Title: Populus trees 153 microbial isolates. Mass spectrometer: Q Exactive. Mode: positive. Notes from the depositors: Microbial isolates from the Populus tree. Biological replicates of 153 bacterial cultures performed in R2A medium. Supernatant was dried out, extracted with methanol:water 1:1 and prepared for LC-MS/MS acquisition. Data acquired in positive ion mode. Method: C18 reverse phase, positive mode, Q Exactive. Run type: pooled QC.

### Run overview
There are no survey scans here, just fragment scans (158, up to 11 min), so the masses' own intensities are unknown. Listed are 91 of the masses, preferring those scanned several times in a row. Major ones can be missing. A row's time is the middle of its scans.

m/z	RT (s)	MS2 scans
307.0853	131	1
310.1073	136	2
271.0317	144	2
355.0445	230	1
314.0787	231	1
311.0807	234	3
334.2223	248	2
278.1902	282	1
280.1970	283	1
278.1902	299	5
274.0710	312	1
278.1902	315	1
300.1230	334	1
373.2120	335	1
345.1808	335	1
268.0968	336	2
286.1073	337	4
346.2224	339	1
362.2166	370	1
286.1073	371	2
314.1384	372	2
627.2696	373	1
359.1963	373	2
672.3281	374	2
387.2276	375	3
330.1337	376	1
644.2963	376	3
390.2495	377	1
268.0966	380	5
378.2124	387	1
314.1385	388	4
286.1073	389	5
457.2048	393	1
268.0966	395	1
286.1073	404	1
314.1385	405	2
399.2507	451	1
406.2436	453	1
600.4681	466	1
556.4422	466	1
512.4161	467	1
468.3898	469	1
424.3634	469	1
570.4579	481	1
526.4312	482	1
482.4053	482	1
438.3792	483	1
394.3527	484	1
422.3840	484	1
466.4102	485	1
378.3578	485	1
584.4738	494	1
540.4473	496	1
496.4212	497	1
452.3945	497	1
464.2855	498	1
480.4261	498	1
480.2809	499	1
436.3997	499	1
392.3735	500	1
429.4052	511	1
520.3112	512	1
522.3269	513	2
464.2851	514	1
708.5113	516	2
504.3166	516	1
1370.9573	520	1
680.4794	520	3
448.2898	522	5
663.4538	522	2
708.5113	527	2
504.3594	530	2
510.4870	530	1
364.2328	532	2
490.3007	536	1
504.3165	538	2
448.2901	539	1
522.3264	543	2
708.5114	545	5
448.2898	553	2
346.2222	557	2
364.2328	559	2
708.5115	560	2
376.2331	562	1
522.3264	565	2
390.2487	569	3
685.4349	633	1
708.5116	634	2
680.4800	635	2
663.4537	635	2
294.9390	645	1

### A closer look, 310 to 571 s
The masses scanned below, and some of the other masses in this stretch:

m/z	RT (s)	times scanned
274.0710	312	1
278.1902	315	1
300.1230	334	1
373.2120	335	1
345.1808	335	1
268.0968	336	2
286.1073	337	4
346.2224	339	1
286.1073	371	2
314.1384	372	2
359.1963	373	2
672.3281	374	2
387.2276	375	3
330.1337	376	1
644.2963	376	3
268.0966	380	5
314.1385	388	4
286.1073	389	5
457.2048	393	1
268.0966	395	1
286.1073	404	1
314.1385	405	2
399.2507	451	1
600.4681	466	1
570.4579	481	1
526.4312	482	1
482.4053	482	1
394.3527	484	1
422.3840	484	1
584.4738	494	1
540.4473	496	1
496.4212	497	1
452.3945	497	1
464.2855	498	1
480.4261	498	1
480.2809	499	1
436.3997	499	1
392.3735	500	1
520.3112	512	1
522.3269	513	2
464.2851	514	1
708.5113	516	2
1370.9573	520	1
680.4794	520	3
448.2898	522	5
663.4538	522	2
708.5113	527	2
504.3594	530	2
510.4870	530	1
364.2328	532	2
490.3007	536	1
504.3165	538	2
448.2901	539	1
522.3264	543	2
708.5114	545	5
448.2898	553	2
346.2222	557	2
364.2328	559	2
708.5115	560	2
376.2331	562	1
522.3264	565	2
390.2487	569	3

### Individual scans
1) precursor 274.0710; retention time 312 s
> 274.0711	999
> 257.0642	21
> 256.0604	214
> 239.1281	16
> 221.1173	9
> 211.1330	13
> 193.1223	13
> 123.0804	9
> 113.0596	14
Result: Tentative composition C14H12NO5+.
Peak formulas, by exact mass: 256.0604 C14H10NO4+; 274.0711 precursor

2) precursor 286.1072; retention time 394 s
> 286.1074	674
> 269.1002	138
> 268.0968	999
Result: [M+H]+ of C16H15NO4, probably Coumarin 343, O=C(O)c1cc2cc3c4c(c2oc1=O)CCCN4CCC3. Class: Coumarins and derivatives.
Peak formulas, by exact mass: 268.0968 C16H14NO3+; 286.1074 precursor
Possible structures for C16H15NO4 [M+H]+ (probability): Coumarin 343, O=C(O)c1cc2cc3c4c(c2oc1=O)CCCN4CCC3 0.81; not listed 0.19

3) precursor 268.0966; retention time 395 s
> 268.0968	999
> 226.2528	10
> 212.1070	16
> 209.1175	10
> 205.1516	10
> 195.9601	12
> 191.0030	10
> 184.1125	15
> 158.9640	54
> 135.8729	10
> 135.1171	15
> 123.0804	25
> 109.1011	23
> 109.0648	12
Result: Tentative composition C16H14NO3+. A better scan would help confirm this.

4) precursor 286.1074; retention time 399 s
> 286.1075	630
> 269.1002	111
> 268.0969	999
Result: [M+H]+ of C16H15NO4, probably Coumarin 343, O=C(O)c1cc2cc3c4c(c2oc1=O)CCCN4CCC3. Class: Coumarins and derivatives.
Peak formulas, by exact mass: 268.0969 C16H14NO3+; 286.1075 precursor
Possible structures for C16H15NO4 [M+H]+ (probability): Coumarin 343, O=C(O)c1cc2cc3c4c(c2oc1=O)CCCN4CCC3 0.81; not listed 0.19

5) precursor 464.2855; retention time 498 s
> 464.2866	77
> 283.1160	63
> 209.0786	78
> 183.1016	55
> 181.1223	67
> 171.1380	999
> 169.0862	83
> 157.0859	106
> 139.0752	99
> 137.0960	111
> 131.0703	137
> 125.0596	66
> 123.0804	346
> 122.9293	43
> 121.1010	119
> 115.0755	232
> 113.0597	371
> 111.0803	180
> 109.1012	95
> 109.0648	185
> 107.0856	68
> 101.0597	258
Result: Formula candidates: C22H42NO9+ 0.83. If right, neutral C22H38O9, [M+NH4]+. If C22H42NO9+: fragments: 183.1016 C10H15O3+, 181.1223 C11H17O2+, 171.1380 C10H19O2+, 169.0862 C9H13O3+, 157.0859 C8H13O3+, 139.0752 C8H11O2+, 137.0960 C9H13O+, 131.0703 C6H11O3+, 125.0596 C7H9O2+, 121.1010 C9H13+, 115.0755 C6H11O2+, 113.0597 C6H9O2+, 111.0803 C7H11O+, 109.1012 C8H13+, 109.0648 C7H9O+, 107.0856 C8H11+, 101.0597 C5H9O2+.

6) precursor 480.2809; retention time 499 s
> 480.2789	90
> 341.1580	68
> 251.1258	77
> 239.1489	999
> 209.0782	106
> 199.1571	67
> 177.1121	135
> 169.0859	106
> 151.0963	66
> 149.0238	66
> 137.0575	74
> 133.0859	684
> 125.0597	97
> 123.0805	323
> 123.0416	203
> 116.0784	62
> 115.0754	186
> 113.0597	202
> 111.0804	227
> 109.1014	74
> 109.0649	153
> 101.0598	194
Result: Tentative composition C22H42NO10+.
Peak formulas, by exact mass: 101.0598 C5H9O2+; 109.0649 C7H9O+; 109.1014 C8H13+; 111.0804 C7H11O+; 113.0597 C6H9O2+; 115.0754 C6H11O2+; 125.0597 C7H9O2+; 133.0859 C6H13O3+; 149.0238 C8H5O3+; 151.0963 C6H15O4+; 169.0859 C9H13O3+; 177.1121 C8H17O4+; 239.1489 C10H23O6+; 480.2789 precursor

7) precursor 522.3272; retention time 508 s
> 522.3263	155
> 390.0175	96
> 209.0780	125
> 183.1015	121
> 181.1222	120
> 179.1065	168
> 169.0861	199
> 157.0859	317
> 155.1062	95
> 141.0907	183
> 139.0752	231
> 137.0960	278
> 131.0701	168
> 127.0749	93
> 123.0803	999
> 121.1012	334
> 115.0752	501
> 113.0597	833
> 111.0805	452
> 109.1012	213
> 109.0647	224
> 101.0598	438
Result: Tentative composition C25H48NO10+.
Peak formulas, by exact mass: 101.0598 C5H9O2+; 109.0647 C7H9O+; 109.1012 C8H13+; 111.0805 C7H11O+; 113.0597 C6H9O2+; 115.0752 C6H11O2+; 121.1012 C9H13+; 127.0749 C7H11O2+; 131.0701 C6H11O3+; 137.0960 C9H13O+; 139.0752 C8H11O2+; 141.0907 C8H13O2+; 155.1062 C9H15O2+; 157.0859 C8H13O3+; 169.0861 C9H13O3+; 179.1065 C11H15O2+; 181.1222 C11H17O2+; 183.1015 C10H15O3+; 522.3263 precursor

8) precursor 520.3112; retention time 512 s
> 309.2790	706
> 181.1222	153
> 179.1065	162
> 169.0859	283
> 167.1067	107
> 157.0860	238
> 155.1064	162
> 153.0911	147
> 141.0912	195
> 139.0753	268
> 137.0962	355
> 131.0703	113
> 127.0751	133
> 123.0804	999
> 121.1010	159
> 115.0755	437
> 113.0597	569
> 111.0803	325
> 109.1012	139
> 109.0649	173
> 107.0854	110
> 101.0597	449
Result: Tentative composition C25H46NO10+.
Peak formulas, by exact mass: 101.0597 C5H9O2+; 107.0854 C8H11+; 109.0649 C7H9O+; 109.1012 C8H13+; 111.0803 C7H11O+; 113.0597 C6H9O2+; 115.0755 C6H11O2+; 121.1010 C9H13+; 127.0751 C7H11O2+; 131.0703 C6H11O3+; 137.0962 C9H13O+; 139.0753 C8H11O2+; 141.0912 C8H13O2+; 153.0911 C9H13O2+; 155.1064 C9H15O2+; 157.0860 C8H13O3+; 167.1067 C10H15O2+; 169.0859 C9H13O3+; 179.1065 C11H15O2+; 181.1222 C11H17O2+; 309.2790 C20H37O2+

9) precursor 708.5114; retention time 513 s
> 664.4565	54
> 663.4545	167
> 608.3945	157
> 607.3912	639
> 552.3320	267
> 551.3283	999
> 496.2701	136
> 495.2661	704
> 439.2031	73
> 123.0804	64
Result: Mass differences fit C2H7N to 663.4545.

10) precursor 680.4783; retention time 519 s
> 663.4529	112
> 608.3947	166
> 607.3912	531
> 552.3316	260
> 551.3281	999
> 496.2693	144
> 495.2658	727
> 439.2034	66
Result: [M+NH4]+ of C42H63O4P, probably Tris(2,4-di-tert-butylphenyl)phosphate, CC(C)(C)c1ccc(OP(=O)(Oc2ccc(C(C)(C)C)cc2C(C)(C)C)Oc2ccc(C(C)(C)C)cc2C(C)(C)C)c(C(C)(C)C)c1. Class: Organic phosphoric acids and derivatives.
Peak formulas, by exact mass: 439.2034 C26H32O4P+; 495.2658 C30H40O4P+; 551.3281 C34H48O4P+; 607.3912 C38H56O4P+; 663.4529 C42H64O4P+
Possible structures for C42H63O4P [M+NH4]+ (probability): Tris(2,4-di-tert-butylphenyl)phosphate, CC(C)(C)c1ccc(OP(=O)(Oc2ccc(C(C)(C)C)cc2C(C)(C)C)Oc2ccc(C(C)(C)C)cc2C(C)(C)C)c(C(C)(C)C)c1 0.80; not listed 0.20

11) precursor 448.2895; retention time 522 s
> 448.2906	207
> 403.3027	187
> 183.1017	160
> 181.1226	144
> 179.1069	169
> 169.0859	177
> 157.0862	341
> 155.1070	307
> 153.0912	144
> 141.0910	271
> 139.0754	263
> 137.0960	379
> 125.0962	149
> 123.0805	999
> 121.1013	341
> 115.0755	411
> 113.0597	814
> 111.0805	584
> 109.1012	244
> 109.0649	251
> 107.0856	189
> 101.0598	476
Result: Ion C22H42NO8+, likely [M+NH4]+ of C22H38O8; structure open.
Peak formulas, by exact mass: 101.0598 C5H9O2+; 107.0856 C8H11+; 109.0649 C7H9O+; 109.1012 C8H13+; 111.0805 C7H11O+; 113.0597 C6H9O2+; 115.0755 C6H11O2+; 121.1013 C9H13+; 125.0962 C8H13O+; 137.0960 C9H13O+; 139.0754 C8H11O2+; 141.0910 C8H13O2+; 153.0912 C9H13O2+; 155.1070 C9H15O2+; 157.0862 C8H13O3+; 169.0859 C9H13O3+; 179.1069 C11H15O2+; 181.1226 C11H17O2+; 183.1017 C10H15O3+; 448.2906 precursor

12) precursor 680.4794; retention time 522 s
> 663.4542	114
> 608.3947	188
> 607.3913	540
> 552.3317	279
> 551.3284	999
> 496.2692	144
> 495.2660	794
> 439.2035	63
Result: [M+NH4]+ of C42H63O4P, probably Tris(2,4-di-tert-butylphenyl)phosphate, CC(C)(C)c1ccc(OP(=O)(Oc2ccc(C(C)(C)C)cc2C(C)(C)C)Oc2ccc(C(C)(C)C)cc2C(C)(C)C)c(C(C)(C)C)c1. Class: Organic phosphoric acids and derivatives.
Peak formulas, by exact mass: 439.2035 C26H32O4P+; 495.2660 C30H40O4P+; 551.3284 C34H48O4P+; 607.3913 C38H56O4P+; 663.4542 C42H64O4P+
Possible structures for C42H63O4P [M+NH4]+ (probability): Tris(2,4-di-tert-butylphenyl)phosphate, CC(C)(C)c1ccc(OP(=O)(Oc2ccc(C(C)(C)C)cc2C(C)(C)C)Oc2ccc(C(C)(C)C)cc2C(C)(C)C)c(C(C)(C)C)c1 0.80; not listed 0.20

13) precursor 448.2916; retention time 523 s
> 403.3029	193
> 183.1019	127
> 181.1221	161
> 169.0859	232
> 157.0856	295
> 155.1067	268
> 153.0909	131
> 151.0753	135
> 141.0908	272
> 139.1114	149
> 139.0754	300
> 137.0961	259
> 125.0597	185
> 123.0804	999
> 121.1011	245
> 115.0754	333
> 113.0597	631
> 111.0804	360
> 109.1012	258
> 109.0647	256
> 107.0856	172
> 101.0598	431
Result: Ion C22H42NO8+, likely [M+NH4]+ of C22H38O8; structure open.
Peak formulas, by exact mass: 101.0598 C5H9O2+; 107.0856 C8H11+; 109.0647 C7H9O+; 109.1012 C8H13+; 111.0804 C7H11O+; 113.0597 C6H9O2+; 115.0754 C6H11O2+; 121.1011 C9H13+; 125.0597 C7H9O2+; 137.0961 C9H13O+; 139.0754 C8H11O2+; 139.1114 C9H15O+; 141.0908 C8H13O2+; 151.0753 C9H11O2+; 153.0909 C9H13O2+; 155.1067 C9H15O2+; 157.0856 C8H13O3+; 169.0859 C9H13O3+; 181.1221 C11H17O2+; 183.1019 C10H15O3+

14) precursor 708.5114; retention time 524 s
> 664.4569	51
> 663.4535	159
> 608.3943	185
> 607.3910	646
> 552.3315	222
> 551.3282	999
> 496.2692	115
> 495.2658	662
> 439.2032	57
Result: Mass differences fit C2H7N to 663.4535. Formula candidates: C44H71NO4P+ 0.15.

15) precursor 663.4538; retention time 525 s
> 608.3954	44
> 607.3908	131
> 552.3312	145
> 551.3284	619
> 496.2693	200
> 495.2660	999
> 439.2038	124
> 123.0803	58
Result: Appears at about the same time as scan 10, and the two masses fit one molecule, C42H63O4P, as [M+NH4]+ there and [M+H]+ here. [M+H]+ of C42H63O4P, probably Tris(2,4-di-tert-butylphenyl)phosphate, CC(C)(C)c1ccc(OP(=O)(Oc2ccc(C(C)(C)C)cc2C(C)(C)C)Oc2ccc(C(C)(C)C)cc2C(C)(C)C)c(C(C)(C)C)c1. Class: Organic phosphoric acids and derivatives.
Peak formulas, by exact mass: 439.2038 C26H32O4P+; 495.2660 C30H40O4P+; 551.3284 C34H48O4P+; 607.3908 C38H56O4P+
Possible structures for C42H63O4P [M+H]+ (probability): Tris(2,4-di-tert-butylphenyl)phosphate, CC(C)(C)c1ccc(OP(=O)(Oc2ccc(C(C)(C)C)cc2C(C)(C)C)Oc2ccc(C(C)(C)C)cc2C(C)(C)C)c(C(C)(C)C)c1 0.83; not listed 0.17

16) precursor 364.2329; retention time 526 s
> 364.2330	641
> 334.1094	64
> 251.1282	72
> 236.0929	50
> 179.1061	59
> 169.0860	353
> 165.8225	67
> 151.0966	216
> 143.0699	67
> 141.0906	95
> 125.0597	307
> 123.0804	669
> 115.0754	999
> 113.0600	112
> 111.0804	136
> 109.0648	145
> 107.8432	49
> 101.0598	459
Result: C17H34NO7+ fits the precursor's mass; [M+NH4]+ of C17H30O7. Structure not assigned.
Peak formulas, by exact mass: 101.0598 C5H9O2+; 109.0648 C7H9O+; 111.0804 C7H11O+; 113.0600 C6H9O2+; 115.0754 C6H11O2+; 125.0597 C7H9O2+; 141.0906 C8H13O2+; 143.0699 C7H11O3+; 151.0966 C6H15O4+; 169.0860 C9H13O3+; 179.1061 C11H15O2+; 251.1282 C14H19O4+; 364.2330 precursor

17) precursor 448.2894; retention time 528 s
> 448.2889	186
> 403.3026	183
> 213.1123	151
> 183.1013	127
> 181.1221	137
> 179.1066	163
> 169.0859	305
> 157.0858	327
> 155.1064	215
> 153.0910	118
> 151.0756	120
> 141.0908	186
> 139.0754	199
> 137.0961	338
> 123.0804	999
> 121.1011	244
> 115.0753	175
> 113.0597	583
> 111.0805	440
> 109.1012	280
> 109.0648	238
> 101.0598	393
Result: Ion C22H42NO8+, likely [M+NH4]+ of C22H38O8; structure open.
Peak formulas, by exact mass: 101.0598 C5H9O2+; 109.0648 C7H9O+; 109.1012 C8H13+; 111.0805 C7H11O+; 113.0597 C6H9O2+; 115.0753 C6H11O2+; 121.1011 C9H13+; 137.0961 C9H13O+; 139.0754 C8H11O2+; 141.0908 C8H13O2+; 151.0756 C9H11O2+; 153.0910 C9H13O2+; 155.1064 C9H15O2+; 157.0858 C8H13O3+; 169.0859 C9H13O3+; 179.1066 C11H15O2+; 181.1221 C11H17O2+; 183.1013 C10H15O3+; 213.1123 C11H17O4+; 448.2889 precursor

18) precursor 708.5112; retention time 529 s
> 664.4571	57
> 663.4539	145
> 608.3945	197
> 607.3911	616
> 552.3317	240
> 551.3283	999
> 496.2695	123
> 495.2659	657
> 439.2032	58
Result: Mass differences fit C2H7N to 663.4539. Formula candidates: C44H71NO4P+ 0.14.

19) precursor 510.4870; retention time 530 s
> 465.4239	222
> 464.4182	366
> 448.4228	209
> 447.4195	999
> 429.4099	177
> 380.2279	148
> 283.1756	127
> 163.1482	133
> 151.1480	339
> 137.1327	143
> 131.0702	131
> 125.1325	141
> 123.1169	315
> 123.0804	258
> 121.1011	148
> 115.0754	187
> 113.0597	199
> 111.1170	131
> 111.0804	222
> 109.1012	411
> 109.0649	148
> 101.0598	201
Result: By mass alone: 163.1482 C12H19+, 151.1480 C11H19+, 137.1327 C10H17+, 131.0702 C6H11O3+, 125.1325 C9H17+, 123.1169 C9H15+, 121.1011 C9H13+, 115.0754 C6H11O2+, 113.0597 C6H9O2+, 111.1170 C8H15+, 111.0804 C7H11O+, 109.1012 C8H13+, 109.0649 C7H9O+, 101.0598 C5H9O2+.

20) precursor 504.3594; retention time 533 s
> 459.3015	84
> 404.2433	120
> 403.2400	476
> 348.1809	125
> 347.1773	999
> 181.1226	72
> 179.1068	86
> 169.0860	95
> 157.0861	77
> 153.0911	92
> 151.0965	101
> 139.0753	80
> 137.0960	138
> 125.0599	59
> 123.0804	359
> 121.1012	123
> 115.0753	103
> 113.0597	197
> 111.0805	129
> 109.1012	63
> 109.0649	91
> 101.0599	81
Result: By mass alone: 157.0861 C8H13O3+, 137.0960 C9H13O+, 125.0599 C7H9O2+, 121.1012 C9H13+, 115.0753 C6H11O2+, 113.0597 C6H9O2+, 111.0805 C7H11O+, 109.1012 C8H13+, 109.0649 C7H9O+, 101.0599 C5H9O2+.

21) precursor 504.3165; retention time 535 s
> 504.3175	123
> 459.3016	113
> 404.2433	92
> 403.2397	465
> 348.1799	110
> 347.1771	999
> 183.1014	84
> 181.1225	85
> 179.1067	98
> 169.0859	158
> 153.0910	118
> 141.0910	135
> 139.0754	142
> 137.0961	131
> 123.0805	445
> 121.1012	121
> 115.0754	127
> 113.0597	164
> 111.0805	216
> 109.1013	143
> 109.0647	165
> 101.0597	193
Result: By mass alone: 141.0910 C8H13O2+, 137.0961 C9H13O+, 121.1012 C9H13+, 115.0754 C6H11O2+, 113.0597 C6H9O2+, 111.0805 C7H11O+, 109.1013 C8H13+, 109.0647 C7H9O+, 101.0597 C5H9O2+.

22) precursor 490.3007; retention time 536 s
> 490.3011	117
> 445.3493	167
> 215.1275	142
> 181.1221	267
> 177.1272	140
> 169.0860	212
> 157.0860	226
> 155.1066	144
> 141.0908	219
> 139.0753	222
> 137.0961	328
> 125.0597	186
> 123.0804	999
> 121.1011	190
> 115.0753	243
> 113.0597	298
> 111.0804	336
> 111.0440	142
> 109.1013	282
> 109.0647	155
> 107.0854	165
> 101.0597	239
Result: Tentative composition C24H44NO9+.
Peak formulas, by exact mass: 101.0597 C5H9O2+; 107.0854 C8H11+; 109.0647 C7H9O+; 109.1013 C8H13+; 111.0440 C6H7O2+; 111.0804 C7H11O+; 113.0597 C6H9O2+; 115.0753 C6H11O2+; 121.1011 C9H13+; 125.0597 C7H9O2+; 137.0961 C9H13O+; 139.0753 C8H11O2+; 141.0908 C8H13O2+; 155.1066 C9H15O2+; 157.0860 C8H13O3+; 169.0860 C9H13O3+; 177.1272 C12H17O+; 181.1221 C11H17O2+; 215.1275 C11H19O4+; 490.3011 precursor

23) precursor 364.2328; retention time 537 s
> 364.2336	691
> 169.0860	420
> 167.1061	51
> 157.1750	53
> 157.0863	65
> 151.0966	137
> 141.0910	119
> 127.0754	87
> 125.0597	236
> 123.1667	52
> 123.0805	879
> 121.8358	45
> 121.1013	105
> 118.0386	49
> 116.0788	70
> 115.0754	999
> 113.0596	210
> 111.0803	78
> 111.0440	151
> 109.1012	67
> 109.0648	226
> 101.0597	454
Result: Formula candidates: C17H34NO7+ 0.78. If C17H34NO7+: fragments: 169.0860 C9H13O3+, 167.1061 C10H15O2+, 157.0863 C8H13O3+, 151.0966 C6H15O4+, 141.0910 C8H13O2+, 127.0754 C7H11O2+, 125.0597 C7H9O2+, 121.1013 C9H13+, 115.0754 C6H11O2+, 113.0596 C6H9O2+, 111.0803 C7H11O+, 111.0440 C6H7O2+, 109.1012 C8H13+, 109.0648 C7H9O+, 101.0597 C5H9O2+.

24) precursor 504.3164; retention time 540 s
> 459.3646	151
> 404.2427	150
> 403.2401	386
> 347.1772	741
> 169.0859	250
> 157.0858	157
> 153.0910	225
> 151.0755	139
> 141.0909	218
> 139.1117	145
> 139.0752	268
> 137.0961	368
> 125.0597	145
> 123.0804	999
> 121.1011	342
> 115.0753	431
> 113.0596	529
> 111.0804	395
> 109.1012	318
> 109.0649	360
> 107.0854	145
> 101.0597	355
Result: By mass alone: 157.0858 C8H13O3+, 141.0909 C8H13O2+, 139.1117 C9H15O+, 137.0961 C9H13O+, 125.0597 C7H9O2+, 121.1011 C9H13+, 115.0753 C6H11O2+, 113.0596 C6H9O2+, 111.0804 C7H11O+, 109.1012 C8H13+, 109.0649 C7H9O+, 107.0854 C8H11+, 101.0597 C5H9O2+.

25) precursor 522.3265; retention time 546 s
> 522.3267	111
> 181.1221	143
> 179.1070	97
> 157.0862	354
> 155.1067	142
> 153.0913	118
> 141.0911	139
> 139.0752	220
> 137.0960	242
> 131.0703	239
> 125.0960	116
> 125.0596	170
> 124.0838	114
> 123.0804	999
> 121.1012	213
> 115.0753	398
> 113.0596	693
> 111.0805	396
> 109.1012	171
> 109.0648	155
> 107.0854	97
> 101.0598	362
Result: Tentative composition C25H48NO10+.
Peak formulas, by exact mass: 101.0598 C5H9O2+; 107.0854 C8H11+; 109.0648 C7H9O+; 109.1012 C8H13+; 111.0805 C7H11O+; 113.0596 C6H9O2+; 115.0753 C6H11O2+; 121.1012 C9H13+; 125.0596 C7H9O2+; 125.0960 C8H13O+; 131.0703 C6H11O3+; 137.0960 C9H13O+; 139.0752 C8H11O2+; 141.0911 C8H13O2+; 153.0913 C9H13O2+; 155.1067 C9H15O2+; 157.0862 C8H13O3+; 179.1070 C11H15O2+; 181.1221 C11H17O2+; 522.3267 precursor

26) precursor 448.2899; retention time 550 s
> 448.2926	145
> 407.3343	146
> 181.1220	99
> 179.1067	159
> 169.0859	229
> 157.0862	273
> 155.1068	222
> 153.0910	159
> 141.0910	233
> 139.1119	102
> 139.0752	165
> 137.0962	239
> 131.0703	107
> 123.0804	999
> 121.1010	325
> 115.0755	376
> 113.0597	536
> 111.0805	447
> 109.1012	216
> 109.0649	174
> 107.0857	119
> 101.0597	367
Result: Ion C22H42NO8+, likely [M+NH4]+ of C22H38O8; structure open.
Peak formulas, by exact mass: 101.0597 C5H9O2+; 107.0857 C8H11+; 109.0649 C7H9O+; 109.1012 C8H13+; 111.0805 C7H11O+; 113.0597 C6H9O2+; 115.0755 C6H11O2+; 121.1010 C9H13+; 131.0703 C6H11O3+; 137.0962 C9H13O+; 139.0752 C8H11O2+; 139.1119 C9H15O+; 141.0910 C8H13O2+; 153.0910 C9H13O2+; 155.1068 C9H15O2+; 157.0862 C8H13O3+; 169.0859 C9H13O3+; 179.1067 C11H15O2+; 181.1220 C11H17O2+; 448.2926 precursor

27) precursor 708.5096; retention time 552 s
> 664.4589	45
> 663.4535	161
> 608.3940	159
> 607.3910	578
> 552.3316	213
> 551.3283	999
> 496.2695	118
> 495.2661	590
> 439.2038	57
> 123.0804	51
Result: Mass differences fit C2H7N to 663.4535.

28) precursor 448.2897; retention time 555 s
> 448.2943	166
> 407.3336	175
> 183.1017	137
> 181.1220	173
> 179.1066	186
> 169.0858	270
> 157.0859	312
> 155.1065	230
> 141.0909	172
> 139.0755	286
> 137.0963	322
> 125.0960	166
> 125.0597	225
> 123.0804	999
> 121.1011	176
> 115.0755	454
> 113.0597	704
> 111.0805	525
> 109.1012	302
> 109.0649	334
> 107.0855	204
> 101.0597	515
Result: Ion C22H42NO8+, likely [M+NH4]+ of C22H38O8; structure open.
Peak formulas, by exact mass: 101.0597 C5H9O2+; 107.0855 C8H11+; 109.0649 C7H9O+; 109.1012 C8H13+; 111.0805 C7H11O+; 113.0597 C6H9O2+; 115.0755 C6H11O2+; 121.1011 C9H13+; 125.0597 C7H9O2+; 125.0960 C8H13O+; 137.0963 C9H13O+; 139.0755 C8H11O2+; 141.0909 C8H13O2+; 155.1065 C9H15O2+; 157.0859 C8H13O3+; 169.0858 C9H13O3+; 179.1066 C11H15O2+; 181.1220 C11H17O2+; 183.1017 C10H15O3+; 448.2943 precursor

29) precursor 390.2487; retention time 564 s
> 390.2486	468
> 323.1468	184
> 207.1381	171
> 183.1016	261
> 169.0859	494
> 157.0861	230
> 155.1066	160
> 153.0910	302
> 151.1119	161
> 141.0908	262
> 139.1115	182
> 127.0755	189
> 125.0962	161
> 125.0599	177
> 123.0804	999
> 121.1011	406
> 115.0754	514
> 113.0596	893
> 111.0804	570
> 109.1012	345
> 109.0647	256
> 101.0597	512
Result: Ion C19H36NO7+, likely [M+NH4]+ of C19H32O7; structure open.
Peak formulas, by exact mass: 101.0597 C5H9O2+; 109.0647 C7H9O+; 109.1012 C8H13+; 111.0804 C7H11O+; 113.0596 C6H9O2+; 115.0754 C6H11O2+; 121.1011 C9H13+; 125.0599 C7H9O2+; 125.0962 C8H13O+; 127.0755 C7H11O2+; 139.1115 C9H15O+; 141.0908 C8H13O2+; 151.1119 C10H15O+; 153.0910 C9H13O2+; 155.1066 C9H15O2+; 157.0861 C8H13O3+; 169.0859 C9H13O3+; 183.1016 C10H15O3+; 207.1381 C13H19O2+; 390.2486 precursor

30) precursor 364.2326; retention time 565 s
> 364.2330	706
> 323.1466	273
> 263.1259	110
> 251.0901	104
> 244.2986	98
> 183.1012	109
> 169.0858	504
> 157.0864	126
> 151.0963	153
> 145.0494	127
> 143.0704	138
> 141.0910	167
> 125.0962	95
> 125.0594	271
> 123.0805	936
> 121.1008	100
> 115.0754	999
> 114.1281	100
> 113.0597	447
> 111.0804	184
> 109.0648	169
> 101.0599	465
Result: Formula candidates: C17H34NO7+ 0.75. If C17H34NO7+: assigned ions: 183.1012 C10H15O3+, 169.0858 C9H13O3+, 157.0864 C8H13O3+, 151.0963 C6H15O4+, 145.0494 C6H9O4+, 143.0704 C7H11O3+, 141.0910 C8H13O2+, 125.0962 C8H13O+, 125.0594 C7H9O2+, 121.1008 C9H13+, 115.0754 C6H11O2+, 113.0597 C6H9O2+, 111.0804 C7H11O+, 109.0648 C7H9O+, 101.0599 C5H9O2+.

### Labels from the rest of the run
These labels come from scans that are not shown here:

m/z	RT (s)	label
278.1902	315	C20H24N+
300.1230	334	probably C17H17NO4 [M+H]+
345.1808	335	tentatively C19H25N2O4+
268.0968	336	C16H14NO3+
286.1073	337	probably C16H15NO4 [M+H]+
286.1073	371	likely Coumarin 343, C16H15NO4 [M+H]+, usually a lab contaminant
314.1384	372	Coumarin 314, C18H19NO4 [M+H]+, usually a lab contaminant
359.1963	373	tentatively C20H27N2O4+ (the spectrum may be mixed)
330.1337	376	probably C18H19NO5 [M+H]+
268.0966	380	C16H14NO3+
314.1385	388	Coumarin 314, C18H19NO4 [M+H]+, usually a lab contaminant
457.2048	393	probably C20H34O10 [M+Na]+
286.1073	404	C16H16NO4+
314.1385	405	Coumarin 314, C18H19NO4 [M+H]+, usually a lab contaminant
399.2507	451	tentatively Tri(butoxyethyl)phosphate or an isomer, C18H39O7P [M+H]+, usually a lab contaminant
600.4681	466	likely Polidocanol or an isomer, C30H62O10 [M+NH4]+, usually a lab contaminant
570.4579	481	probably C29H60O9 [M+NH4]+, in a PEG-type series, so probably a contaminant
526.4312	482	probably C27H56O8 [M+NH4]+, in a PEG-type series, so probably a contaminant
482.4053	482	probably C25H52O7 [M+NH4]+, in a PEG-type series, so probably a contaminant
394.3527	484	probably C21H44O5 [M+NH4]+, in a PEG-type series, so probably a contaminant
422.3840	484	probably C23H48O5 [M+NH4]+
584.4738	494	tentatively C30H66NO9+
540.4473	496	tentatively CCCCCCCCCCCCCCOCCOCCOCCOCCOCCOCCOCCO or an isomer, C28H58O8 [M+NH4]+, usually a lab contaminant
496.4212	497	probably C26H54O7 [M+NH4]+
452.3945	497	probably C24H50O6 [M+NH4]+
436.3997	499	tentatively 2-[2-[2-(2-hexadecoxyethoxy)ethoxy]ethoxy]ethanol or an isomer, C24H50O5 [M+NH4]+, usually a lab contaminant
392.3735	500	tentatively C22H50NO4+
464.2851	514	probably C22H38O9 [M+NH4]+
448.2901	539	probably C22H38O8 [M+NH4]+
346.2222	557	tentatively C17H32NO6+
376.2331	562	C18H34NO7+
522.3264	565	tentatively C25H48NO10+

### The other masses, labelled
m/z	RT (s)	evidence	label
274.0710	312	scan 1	tentatively C14H12NO5+
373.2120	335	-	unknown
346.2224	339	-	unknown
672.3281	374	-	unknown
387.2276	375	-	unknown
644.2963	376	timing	probably [2M+NH4]+ of the molecule that gives 314.1384 (Coumarin 314), usually a lab contaminant
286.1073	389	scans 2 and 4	likely Coumarin 343, C16H15NO4 [M+H]+, usually a lab contaminant
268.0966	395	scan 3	tentatively C16H14NO3+
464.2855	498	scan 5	unknown
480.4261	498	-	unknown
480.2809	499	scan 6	tentatively C22H42NO10+
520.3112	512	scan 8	tentatively C25H46NO10+
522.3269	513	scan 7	tentatively C25H48NO10+
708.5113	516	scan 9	unknown
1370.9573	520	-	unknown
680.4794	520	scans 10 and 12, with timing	probably [M+NH4]+ of the molecule that gives 663.4538 (likely Tris(2,4-di-tert-butylphenyl)phosphate), usually a lab contaminant
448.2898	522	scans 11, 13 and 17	probably C22H38O8 [M+NH4]+
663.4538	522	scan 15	likely Tris(2,4-di-tert-butylphenyl)phosphate, C42H63O4P [M+H]+, usually a lab contaminant
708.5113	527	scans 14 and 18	unknown
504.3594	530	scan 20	unknown
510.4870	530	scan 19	unknown
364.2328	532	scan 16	probably C17H30O7 [M+NH4]+
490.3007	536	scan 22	tentatively C24H44NO9+
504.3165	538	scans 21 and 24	unknown
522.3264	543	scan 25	tentatively C25H48NO10+
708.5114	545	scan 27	unknown
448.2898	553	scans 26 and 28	probably C22H38O8 [M+NH4]+
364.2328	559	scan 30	unknown
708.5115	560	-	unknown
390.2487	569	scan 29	probably C19H32O7 [M+NH4]+

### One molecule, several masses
- At 372 s, 2 masses probably come from one molecule, Coumarin 314 (C18H19NO4), usually a lab contaminant: 314.1384 [M+H]+ and 644.2963 [2M+NH4]+.
- At 522 s, 2 masses probably come from one molecule, likely Tris(2,4-di-tert-butylphenyl)phosphate (C42H63O4P), usually a lab contaminant: 663.4538 [M+H]+ and 680.4794 [M+NH4]+.